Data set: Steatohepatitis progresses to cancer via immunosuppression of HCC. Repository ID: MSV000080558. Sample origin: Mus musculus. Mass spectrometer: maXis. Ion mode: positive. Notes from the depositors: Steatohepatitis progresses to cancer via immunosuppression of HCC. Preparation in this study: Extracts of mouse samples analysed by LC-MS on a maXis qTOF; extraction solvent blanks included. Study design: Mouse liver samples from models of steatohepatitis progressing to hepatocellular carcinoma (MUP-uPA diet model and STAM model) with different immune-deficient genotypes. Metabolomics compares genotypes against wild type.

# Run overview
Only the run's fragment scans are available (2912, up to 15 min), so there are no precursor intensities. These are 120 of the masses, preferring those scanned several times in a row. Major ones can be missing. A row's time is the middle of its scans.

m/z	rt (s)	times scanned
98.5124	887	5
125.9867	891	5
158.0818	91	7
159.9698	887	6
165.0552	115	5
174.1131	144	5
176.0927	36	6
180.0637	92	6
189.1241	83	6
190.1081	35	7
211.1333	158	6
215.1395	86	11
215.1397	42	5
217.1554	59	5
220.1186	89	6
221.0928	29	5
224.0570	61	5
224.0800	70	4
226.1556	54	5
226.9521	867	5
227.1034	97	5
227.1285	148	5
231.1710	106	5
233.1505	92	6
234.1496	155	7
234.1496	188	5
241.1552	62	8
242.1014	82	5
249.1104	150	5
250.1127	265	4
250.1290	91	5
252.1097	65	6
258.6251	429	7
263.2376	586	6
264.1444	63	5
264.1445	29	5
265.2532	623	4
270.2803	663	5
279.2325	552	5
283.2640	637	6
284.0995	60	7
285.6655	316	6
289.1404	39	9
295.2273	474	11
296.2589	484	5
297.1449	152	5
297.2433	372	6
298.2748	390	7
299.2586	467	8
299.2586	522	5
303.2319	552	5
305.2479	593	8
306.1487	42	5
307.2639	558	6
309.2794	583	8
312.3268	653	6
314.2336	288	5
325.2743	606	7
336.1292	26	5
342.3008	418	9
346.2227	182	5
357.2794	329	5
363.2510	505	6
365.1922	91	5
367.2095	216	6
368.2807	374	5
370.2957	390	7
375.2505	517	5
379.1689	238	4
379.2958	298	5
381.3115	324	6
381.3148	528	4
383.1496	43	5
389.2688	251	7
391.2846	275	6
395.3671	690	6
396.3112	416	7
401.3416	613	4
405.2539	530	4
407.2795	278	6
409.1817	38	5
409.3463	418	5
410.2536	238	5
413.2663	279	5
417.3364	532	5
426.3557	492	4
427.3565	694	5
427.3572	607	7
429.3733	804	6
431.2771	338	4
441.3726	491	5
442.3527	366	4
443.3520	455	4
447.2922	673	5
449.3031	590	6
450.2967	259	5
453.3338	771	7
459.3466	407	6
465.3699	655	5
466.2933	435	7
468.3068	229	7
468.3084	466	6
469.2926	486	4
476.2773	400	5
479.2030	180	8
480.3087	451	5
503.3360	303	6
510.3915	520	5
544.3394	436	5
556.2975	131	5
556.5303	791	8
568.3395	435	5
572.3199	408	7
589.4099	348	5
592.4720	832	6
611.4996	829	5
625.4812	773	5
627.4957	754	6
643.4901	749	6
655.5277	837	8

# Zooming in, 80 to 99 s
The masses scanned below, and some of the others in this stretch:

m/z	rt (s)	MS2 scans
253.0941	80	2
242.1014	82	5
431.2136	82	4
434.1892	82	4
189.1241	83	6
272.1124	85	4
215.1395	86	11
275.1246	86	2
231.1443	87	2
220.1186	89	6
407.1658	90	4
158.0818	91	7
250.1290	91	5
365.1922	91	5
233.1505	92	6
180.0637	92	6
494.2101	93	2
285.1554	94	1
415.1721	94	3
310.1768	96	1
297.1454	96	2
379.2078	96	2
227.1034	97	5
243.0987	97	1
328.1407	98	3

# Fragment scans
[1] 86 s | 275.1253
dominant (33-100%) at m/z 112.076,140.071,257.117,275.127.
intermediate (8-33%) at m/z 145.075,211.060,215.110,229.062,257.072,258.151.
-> By mass alone: 140.071 C7H10NO2+.

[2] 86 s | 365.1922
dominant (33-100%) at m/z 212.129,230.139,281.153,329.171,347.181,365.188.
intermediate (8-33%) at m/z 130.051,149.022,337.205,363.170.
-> Neutral losses: H2O to 347.181, 2 H2O to 329.171.

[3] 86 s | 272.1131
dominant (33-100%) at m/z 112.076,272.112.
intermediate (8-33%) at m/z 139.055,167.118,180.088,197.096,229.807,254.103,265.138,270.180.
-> Neutral losses: H2O to 254.103.

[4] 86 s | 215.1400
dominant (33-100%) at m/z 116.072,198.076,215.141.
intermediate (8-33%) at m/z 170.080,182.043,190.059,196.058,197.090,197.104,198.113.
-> Ion formula C10H19N2O3+; adduct and structure open. A better scan would help confirm this.

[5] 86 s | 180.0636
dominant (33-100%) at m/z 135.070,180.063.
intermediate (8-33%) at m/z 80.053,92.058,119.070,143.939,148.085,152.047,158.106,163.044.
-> Ion formula C7H11NNaO3+; adduct and structure open. This ion alone may not settle the call.

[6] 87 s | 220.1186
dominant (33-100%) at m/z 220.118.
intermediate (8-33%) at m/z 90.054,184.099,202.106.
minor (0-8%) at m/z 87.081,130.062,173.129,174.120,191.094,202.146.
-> [M+H]+ of C9H17NO5; best candidate, uncertain: pantothenic acid, CC(C)(CO)C(O)C(=O)NCCC(=O)O.

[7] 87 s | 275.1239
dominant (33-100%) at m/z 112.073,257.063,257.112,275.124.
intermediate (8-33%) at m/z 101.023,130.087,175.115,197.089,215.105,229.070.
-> Ion formula probably C11H19N2O6+.

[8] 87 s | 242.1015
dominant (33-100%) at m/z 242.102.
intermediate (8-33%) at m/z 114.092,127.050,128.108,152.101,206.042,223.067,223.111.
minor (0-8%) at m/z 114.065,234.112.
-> Ion formula probably C11H16NO5+. A better scan would help confirm this.

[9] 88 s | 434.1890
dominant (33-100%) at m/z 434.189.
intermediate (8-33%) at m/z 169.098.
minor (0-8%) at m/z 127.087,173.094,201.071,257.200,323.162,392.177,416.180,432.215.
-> C17H32N5O4S2+; most likely C17H31N5O4S2 as [M+H]+. No structure assigned. A better scan would help confirm this.
Assigned peaks: 127.087 C6H11N2O+ | 169.098 C8H13N2O2+ | 173.094 C10H11N3+• | 392.177 C15H30N5O3S2+ (loss of C2H2O) | 416.180 C17H30N5O3S2+ (loss of H2O) | 434.189 C17H32N5O4S2+ (precursor)

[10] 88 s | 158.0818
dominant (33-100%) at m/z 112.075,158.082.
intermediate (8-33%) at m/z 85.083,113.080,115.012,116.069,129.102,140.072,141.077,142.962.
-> C7H12NO3+; most likely C7H11NO3 as [M+H]+. No structure assigned.

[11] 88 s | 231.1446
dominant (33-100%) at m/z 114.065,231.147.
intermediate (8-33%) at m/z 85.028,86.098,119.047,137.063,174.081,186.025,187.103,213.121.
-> Ion formula probably C9H19N4O3+. A better scan would help confirm this.

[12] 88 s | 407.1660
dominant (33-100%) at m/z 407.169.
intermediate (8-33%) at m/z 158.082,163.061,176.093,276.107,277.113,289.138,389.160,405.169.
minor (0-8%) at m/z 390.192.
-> No confident match or formula.

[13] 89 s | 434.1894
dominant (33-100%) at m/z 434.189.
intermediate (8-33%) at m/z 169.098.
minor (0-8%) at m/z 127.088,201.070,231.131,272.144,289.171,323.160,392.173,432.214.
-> C17H32N5O4S2+; most likely C17H31N5O4S2 as [M+H]+. No structure assigned. A better scan would help confirm this.
Assigned peaks: 169.098 C8H13N2O2+ | 272.144 C12H22N3O2S+ (loss of C5H10N2O2S) | 289.171 C12H25N4O2S+ (loss of C5H7NO2S) | 434.189 C17H32N5O4S2+ (precursor)

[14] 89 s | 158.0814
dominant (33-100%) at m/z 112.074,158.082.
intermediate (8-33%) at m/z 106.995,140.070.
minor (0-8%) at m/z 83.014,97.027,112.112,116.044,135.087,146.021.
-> C7H12NO3+; most likely C7H11NO3 as [M+H]+. No structure assigned.

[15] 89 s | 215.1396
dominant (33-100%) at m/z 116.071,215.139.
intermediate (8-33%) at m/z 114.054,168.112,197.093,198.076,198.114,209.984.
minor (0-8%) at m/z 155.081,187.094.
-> Ion formula probably C10H19N2O3+.
Assigned peaks: 114.054 C5H8NO2+ (loss of C5H11NO) | 116.071 C5H10NO2+ (loss of C5H9NO) | 155.081 C7H11N2O2+ (loss of C3H8O) | 198.114 C10H16NO3+ (loss of NH3) | 215.139 C10H19N2O3+ (precursor)

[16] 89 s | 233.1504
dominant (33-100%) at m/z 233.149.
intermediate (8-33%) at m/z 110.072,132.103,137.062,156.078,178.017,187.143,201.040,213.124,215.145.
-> Ion formula C10H21N2O4+; adduct and structure open. A better scan would help confirm this.

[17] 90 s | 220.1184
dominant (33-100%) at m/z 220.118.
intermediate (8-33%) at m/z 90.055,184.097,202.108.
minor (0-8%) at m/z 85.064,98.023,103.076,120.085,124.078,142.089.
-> [M+H]+ of C9H17NO5; best candidate, uncertain: pantothenic acid, CC(C)(CO)C(O)C(=O)NCCC(=O)O.
Possible structures for C9H17NO5 [M+H]+ (probability): 0.57 pantothenic acid, CC(C)(CO)C(O)C(=O)NCCC(=O)O | 0.43 other
Assigned peaks: 85.064 C5H9O+ (loss of C4H9NO4) | 90.055 C3H8NO2+ (loss of C6H10O3) | 98.023 C4H4NO2+ | 103.076 C5H11O2+ (loss of C4H7NO3) | 184.097 C9H14NO3+ (loss of 2 H2O) | 202.108 C9H16NO4+ (loss of H2O) | 220.118 C9H18NO5+ (precursor)

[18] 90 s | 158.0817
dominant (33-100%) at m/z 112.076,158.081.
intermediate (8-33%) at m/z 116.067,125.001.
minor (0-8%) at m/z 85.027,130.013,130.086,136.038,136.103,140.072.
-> C7H12NO3+; most likely C7H11NO3 as [M+H]+. No structure assigned.
Possible structures for C7H11NO3 [M+H]+ (probability): 0.22 N-acetylproline, CC(=O)N1CCCC1C(=O)O | 0.78 other
Assigned peaks: 112.076 C6H10NO+ (loss of CH2O2) | 130.086 C6H12NO2+ (loss of CO) | 140.072 C7H10NO2+ (loss of H2O) | 158.081 C7H12NO3+ (precursor)

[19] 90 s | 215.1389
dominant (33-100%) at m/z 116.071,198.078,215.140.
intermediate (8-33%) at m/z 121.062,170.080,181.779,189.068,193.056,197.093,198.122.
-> Ion formula probably C10H19N2O3+. A better scan would help confirm this.

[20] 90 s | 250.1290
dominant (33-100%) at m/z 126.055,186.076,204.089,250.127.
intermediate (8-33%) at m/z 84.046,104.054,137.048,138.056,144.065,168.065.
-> [M+H]+ of C10H19NO6; best candidate, uncertain: CCOC1OC(CO)C(O)C(O)C1NC(C)=O. Class: Organooxygen compounds.
Possible structures for C10H19NO6 [M+H]+ (probability): 0.58 CCOC1OC(CO)C(O)C(O)C1NC(C)=O | 0.42 other
Assigned peaks: 84.046 C4H6NO+ (loss of C6H14O5) | 126.055 C6H8NO2+ | 137.048 C7H7NO2+• | 138.056 C7H8NO2+ | 144.065 C6H10NO3+ (loss of C4H10O3) | 168.065 C8H10NO3+ | 186.076 C8H12NO4+ | 204.089 C8H14NO5+ (loss of C2H6O) | 250.127 C10H20NO6+ (precursor)

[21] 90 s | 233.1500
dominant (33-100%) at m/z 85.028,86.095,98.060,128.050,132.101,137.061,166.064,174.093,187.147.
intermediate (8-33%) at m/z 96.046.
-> Candidate ion formulas, none certain: C10H21N2O4+, score 0.56. If right, neutral C10H20N2O4, [M+H]+. Under C10H21N2O4+: fragments: 137.061 C8H9O2+, 132.101 C6H14NO2+, 128.050 C9H6N+, 98.060 C5H8NO+, 96.046 C5H6NO+, 86.095 C5H12N+, 85.028 C4H5O2+.

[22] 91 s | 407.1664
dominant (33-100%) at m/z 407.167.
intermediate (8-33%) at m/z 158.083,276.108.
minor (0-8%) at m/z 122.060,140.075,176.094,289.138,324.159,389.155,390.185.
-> Neutral losses: H2O to 389.155.

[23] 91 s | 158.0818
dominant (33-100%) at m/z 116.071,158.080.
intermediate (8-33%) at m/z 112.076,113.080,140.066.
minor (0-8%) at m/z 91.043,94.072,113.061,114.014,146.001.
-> C7H12NO3+; most likely C7H11NO3 as [M+H]+. No structure assigned.

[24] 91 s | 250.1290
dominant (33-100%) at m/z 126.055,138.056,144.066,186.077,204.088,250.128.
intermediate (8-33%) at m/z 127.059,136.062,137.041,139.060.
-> Ion formula probably C10H20NO6+.
Possible structures for C10H19NO6 [M+H]+ (probability): 0.20 CCOC1OC(CO)C(O)C(O)C1NC(C)=O | 0.08 COC1OC(CO)C(O)C(OC)C1NC(C)=O | 0.72 other
Assigned peaks: 126.055 C6H8NO2+ | 136.062 C4H10NO4+ (loss of C6H10O2) | 138.056 C7H8NO2+ | 144.066 C6H10NO3+ (loss of C4H10O3) | 186.077 C8H12NO4+ | 204.088 C8H14NO5+ (loss of C2H6O) | 250.128 C10H20NO6+ (precursor)

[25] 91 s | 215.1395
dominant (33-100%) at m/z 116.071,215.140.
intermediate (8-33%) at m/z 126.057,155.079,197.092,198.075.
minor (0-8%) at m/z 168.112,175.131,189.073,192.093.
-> C10H19N2O3+; most likely C10H18N2O3 as [M+H]+. No structure assigned.
Assigned peaks: 116.071 C5H10NO2+ (loss of C5H9NO) | 215.140 C10H19N2O3+ (precursor)

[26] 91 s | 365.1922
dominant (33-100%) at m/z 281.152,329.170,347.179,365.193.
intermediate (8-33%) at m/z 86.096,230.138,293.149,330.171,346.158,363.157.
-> C15H29N2O8+; most likely C15H28N2O8 as [M+H]+. No structure assigned.
Assigned peaks: 86.096 C5H12N+ | 230.138 C11H20NO4+ (loss of C4H9NO4) | 281.152 C14H21N2O4+ | 293.149 C15H21N2O4+ | 329.170 C15H25N2O6+ (loss of 2 H2O) | 347.179 C15H27N2O7+ (loss of H2O) | 365.193 C15H29N2O8+ (precursor)

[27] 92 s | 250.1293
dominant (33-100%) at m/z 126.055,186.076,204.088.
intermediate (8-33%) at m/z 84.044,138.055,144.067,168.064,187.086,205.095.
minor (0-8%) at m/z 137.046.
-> [M+H]+ of C10H19NO6; best candidate, uncertain: CCOC1OC(CO)C(O)C(O)C1NC(C)=O. Class: Organooxygen compounds.
Possible structures for C10H19NO6 [M+H]+ (probability): 0.59 CCOC1OC(CO)C(O)C(O)C1NC(C)=O | 0.41 other
Assigned peaks: 84.044 C4H6NO+ (loss of C6H14O5) | 126.055 C6H8NO2+ | 138.055 C7H8NO2+ | 186.076 C8H12NO4+ | 204.088 C8H14NO5+ (loss of C2H6O)

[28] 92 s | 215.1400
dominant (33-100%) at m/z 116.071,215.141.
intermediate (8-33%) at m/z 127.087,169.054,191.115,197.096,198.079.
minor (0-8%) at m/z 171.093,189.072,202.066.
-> C10H19N2O3+; most likely C10H18N2O3 as [M+H]+. No structure assigned. A better scan would help confirm this.
Assigned peaks: 116.071 C5H10NO2+ (loss of C5H9NO) | 127.087 C6H11N2O+ (loss of C4H8O2) | 215.141 C10H19N2O3+ (precursor)

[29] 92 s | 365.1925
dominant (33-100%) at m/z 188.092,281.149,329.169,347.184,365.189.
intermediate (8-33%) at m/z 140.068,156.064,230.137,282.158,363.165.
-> Ion formula probably C15H29N2O8+.
Assigned peaks: 188.092 C8H14NO4+ (loss of C7H15NO4) | 281.149 C14H21N2O4+ | 282.158 C14H22N2O4+• | 329.169 C15H25N2O6+ (loss of 2 H2O) | 347.184 C15H27N2O7+ (loss of H2O) | 365.189 C15H29N2O8+ (precursor)

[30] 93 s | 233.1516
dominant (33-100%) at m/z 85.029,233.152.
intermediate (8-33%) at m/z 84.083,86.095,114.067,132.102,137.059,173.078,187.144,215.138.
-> Ion formula C10H21N2O4+; adduct and structure open. A better scan would help confirm this.

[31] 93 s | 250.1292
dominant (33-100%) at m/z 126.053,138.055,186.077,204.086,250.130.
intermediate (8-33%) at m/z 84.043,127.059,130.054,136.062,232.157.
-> Ion formula C10H20NO6+; adduct and structure open. A better scan would help confirm this.

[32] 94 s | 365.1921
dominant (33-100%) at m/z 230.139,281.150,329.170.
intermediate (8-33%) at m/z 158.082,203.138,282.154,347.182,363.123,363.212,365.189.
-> C15H29N2O8+; most likely C15H28N2O8 as [M+H]+. No structure assigned.
Assigned peaks: 158.082 C7H12NO3+ | 203.138 C9H19N2O3+ (loss of C6H10O5) | 230.139 C11H20NO4+ (loss of C4H9NO4) | 281.150 C14H21N2O4+ | 329.170 C15H25N2O6+ (loss of 2 H2O) | 347.182 C15H27N2O7+ (loss of H2O) | 365.189 C15H29N2O8+ (precursor)

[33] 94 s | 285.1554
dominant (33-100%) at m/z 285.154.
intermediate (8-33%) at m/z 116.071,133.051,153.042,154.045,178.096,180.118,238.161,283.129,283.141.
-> By mass alone: 116.071 C5H10NO2+.

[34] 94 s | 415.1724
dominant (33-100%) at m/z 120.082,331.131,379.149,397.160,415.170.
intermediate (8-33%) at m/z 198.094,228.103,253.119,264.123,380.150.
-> C18H27N2O9+; most likely C18H26N2O9 as [M+H]+. No structure assigned. A better scan would help confirm this.
Assigned peaks: 120.082 C8H10N+ | 228.103 C14H14NO2+ | 253.119 C12H17N2O4+ (loss of C6H10O5) | 264.123 C14H18NO4+ (loss of C4H9NO5) | 331.131 C17H19N2O5+ | 379.149 C18H23N2O7+ (loss of 2 H2O) | 397.160 C18H25N2O8+ (loss of H2O) | 415.170 C18H27N2O9+ (precursor)

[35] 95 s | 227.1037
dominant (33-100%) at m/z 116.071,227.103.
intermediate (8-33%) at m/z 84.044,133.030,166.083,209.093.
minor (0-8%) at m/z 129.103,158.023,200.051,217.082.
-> Ion formula probably C10H15N2O4+.
Assigned peaks: 84.044 C4H6NO+ (loss of C6H9NO3) | 116.071 C5H10NO2+ (loss of C5H5NO2) | 129.103 C6H13N2O+ (loss of C4H2O3) | 133.030 C8H5O2+ | 209.093 C10H13N2O3+ (loss of H2O) | 227.103 C10H15N2O4+ (precursor)

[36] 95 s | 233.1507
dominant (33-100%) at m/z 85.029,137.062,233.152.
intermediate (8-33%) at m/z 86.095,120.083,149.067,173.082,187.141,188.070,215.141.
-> Ion formula C10H21N2O4+; adduct and structure open. A better scan would help confirm this.

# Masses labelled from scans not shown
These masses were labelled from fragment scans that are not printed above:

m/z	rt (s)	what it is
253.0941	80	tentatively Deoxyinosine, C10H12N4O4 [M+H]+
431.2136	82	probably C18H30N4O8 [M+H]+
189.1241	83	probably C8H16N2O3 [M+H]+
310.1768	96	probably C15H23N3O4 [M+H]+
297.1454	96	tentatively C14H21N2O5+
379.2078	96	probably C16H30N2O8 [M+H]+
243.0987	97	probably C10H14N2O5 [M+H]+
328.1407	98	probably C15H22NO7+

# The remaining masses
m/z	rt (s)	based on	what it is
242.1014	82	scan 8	tentatively C11H16NO5+
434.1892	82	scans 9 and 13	probably C17H31N5O4S2 [M+H]+
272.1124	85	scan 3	unlabelled
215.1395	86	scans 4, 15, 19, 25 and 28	probably C10H18N2O3 [M+H]+
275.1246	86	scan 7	tentatively C11H19N2O6+
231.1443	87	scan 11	tentatively C9H19N4O3+
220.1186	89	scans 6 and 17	tentatively pantothenic acid, C9H17NO5 [M+H]+
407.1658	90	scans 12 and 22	unlabelled
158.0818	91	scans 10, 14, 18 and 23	probably C7H11NO3 [M+H]+
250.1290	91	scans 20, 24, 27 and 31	tentatively CCOC1OC(CO)C(O)C(O)C1NC(C)=O, C10H19NO6 [M+H]+
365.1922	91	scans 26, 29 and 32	probably C15H28N2O8 [M+H]+
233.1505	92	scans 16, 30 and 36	probably C10H21N2O4+
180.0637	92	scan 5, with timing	probably [M+Na]+ of the molecule that gives 158.0818 (C7H11NO3)
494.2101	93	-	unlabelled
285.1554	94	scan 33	unlabelled
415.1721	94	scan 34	probably C18H26N2O9 [M+H]+
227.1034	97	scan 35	tentatively C10H15N2O4+

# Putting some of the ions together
- At 91 s, 2 masses probably come from one molecule, C7H11NO3: 158.0818 [M+H]+ and 180.0637 [M+Na]+.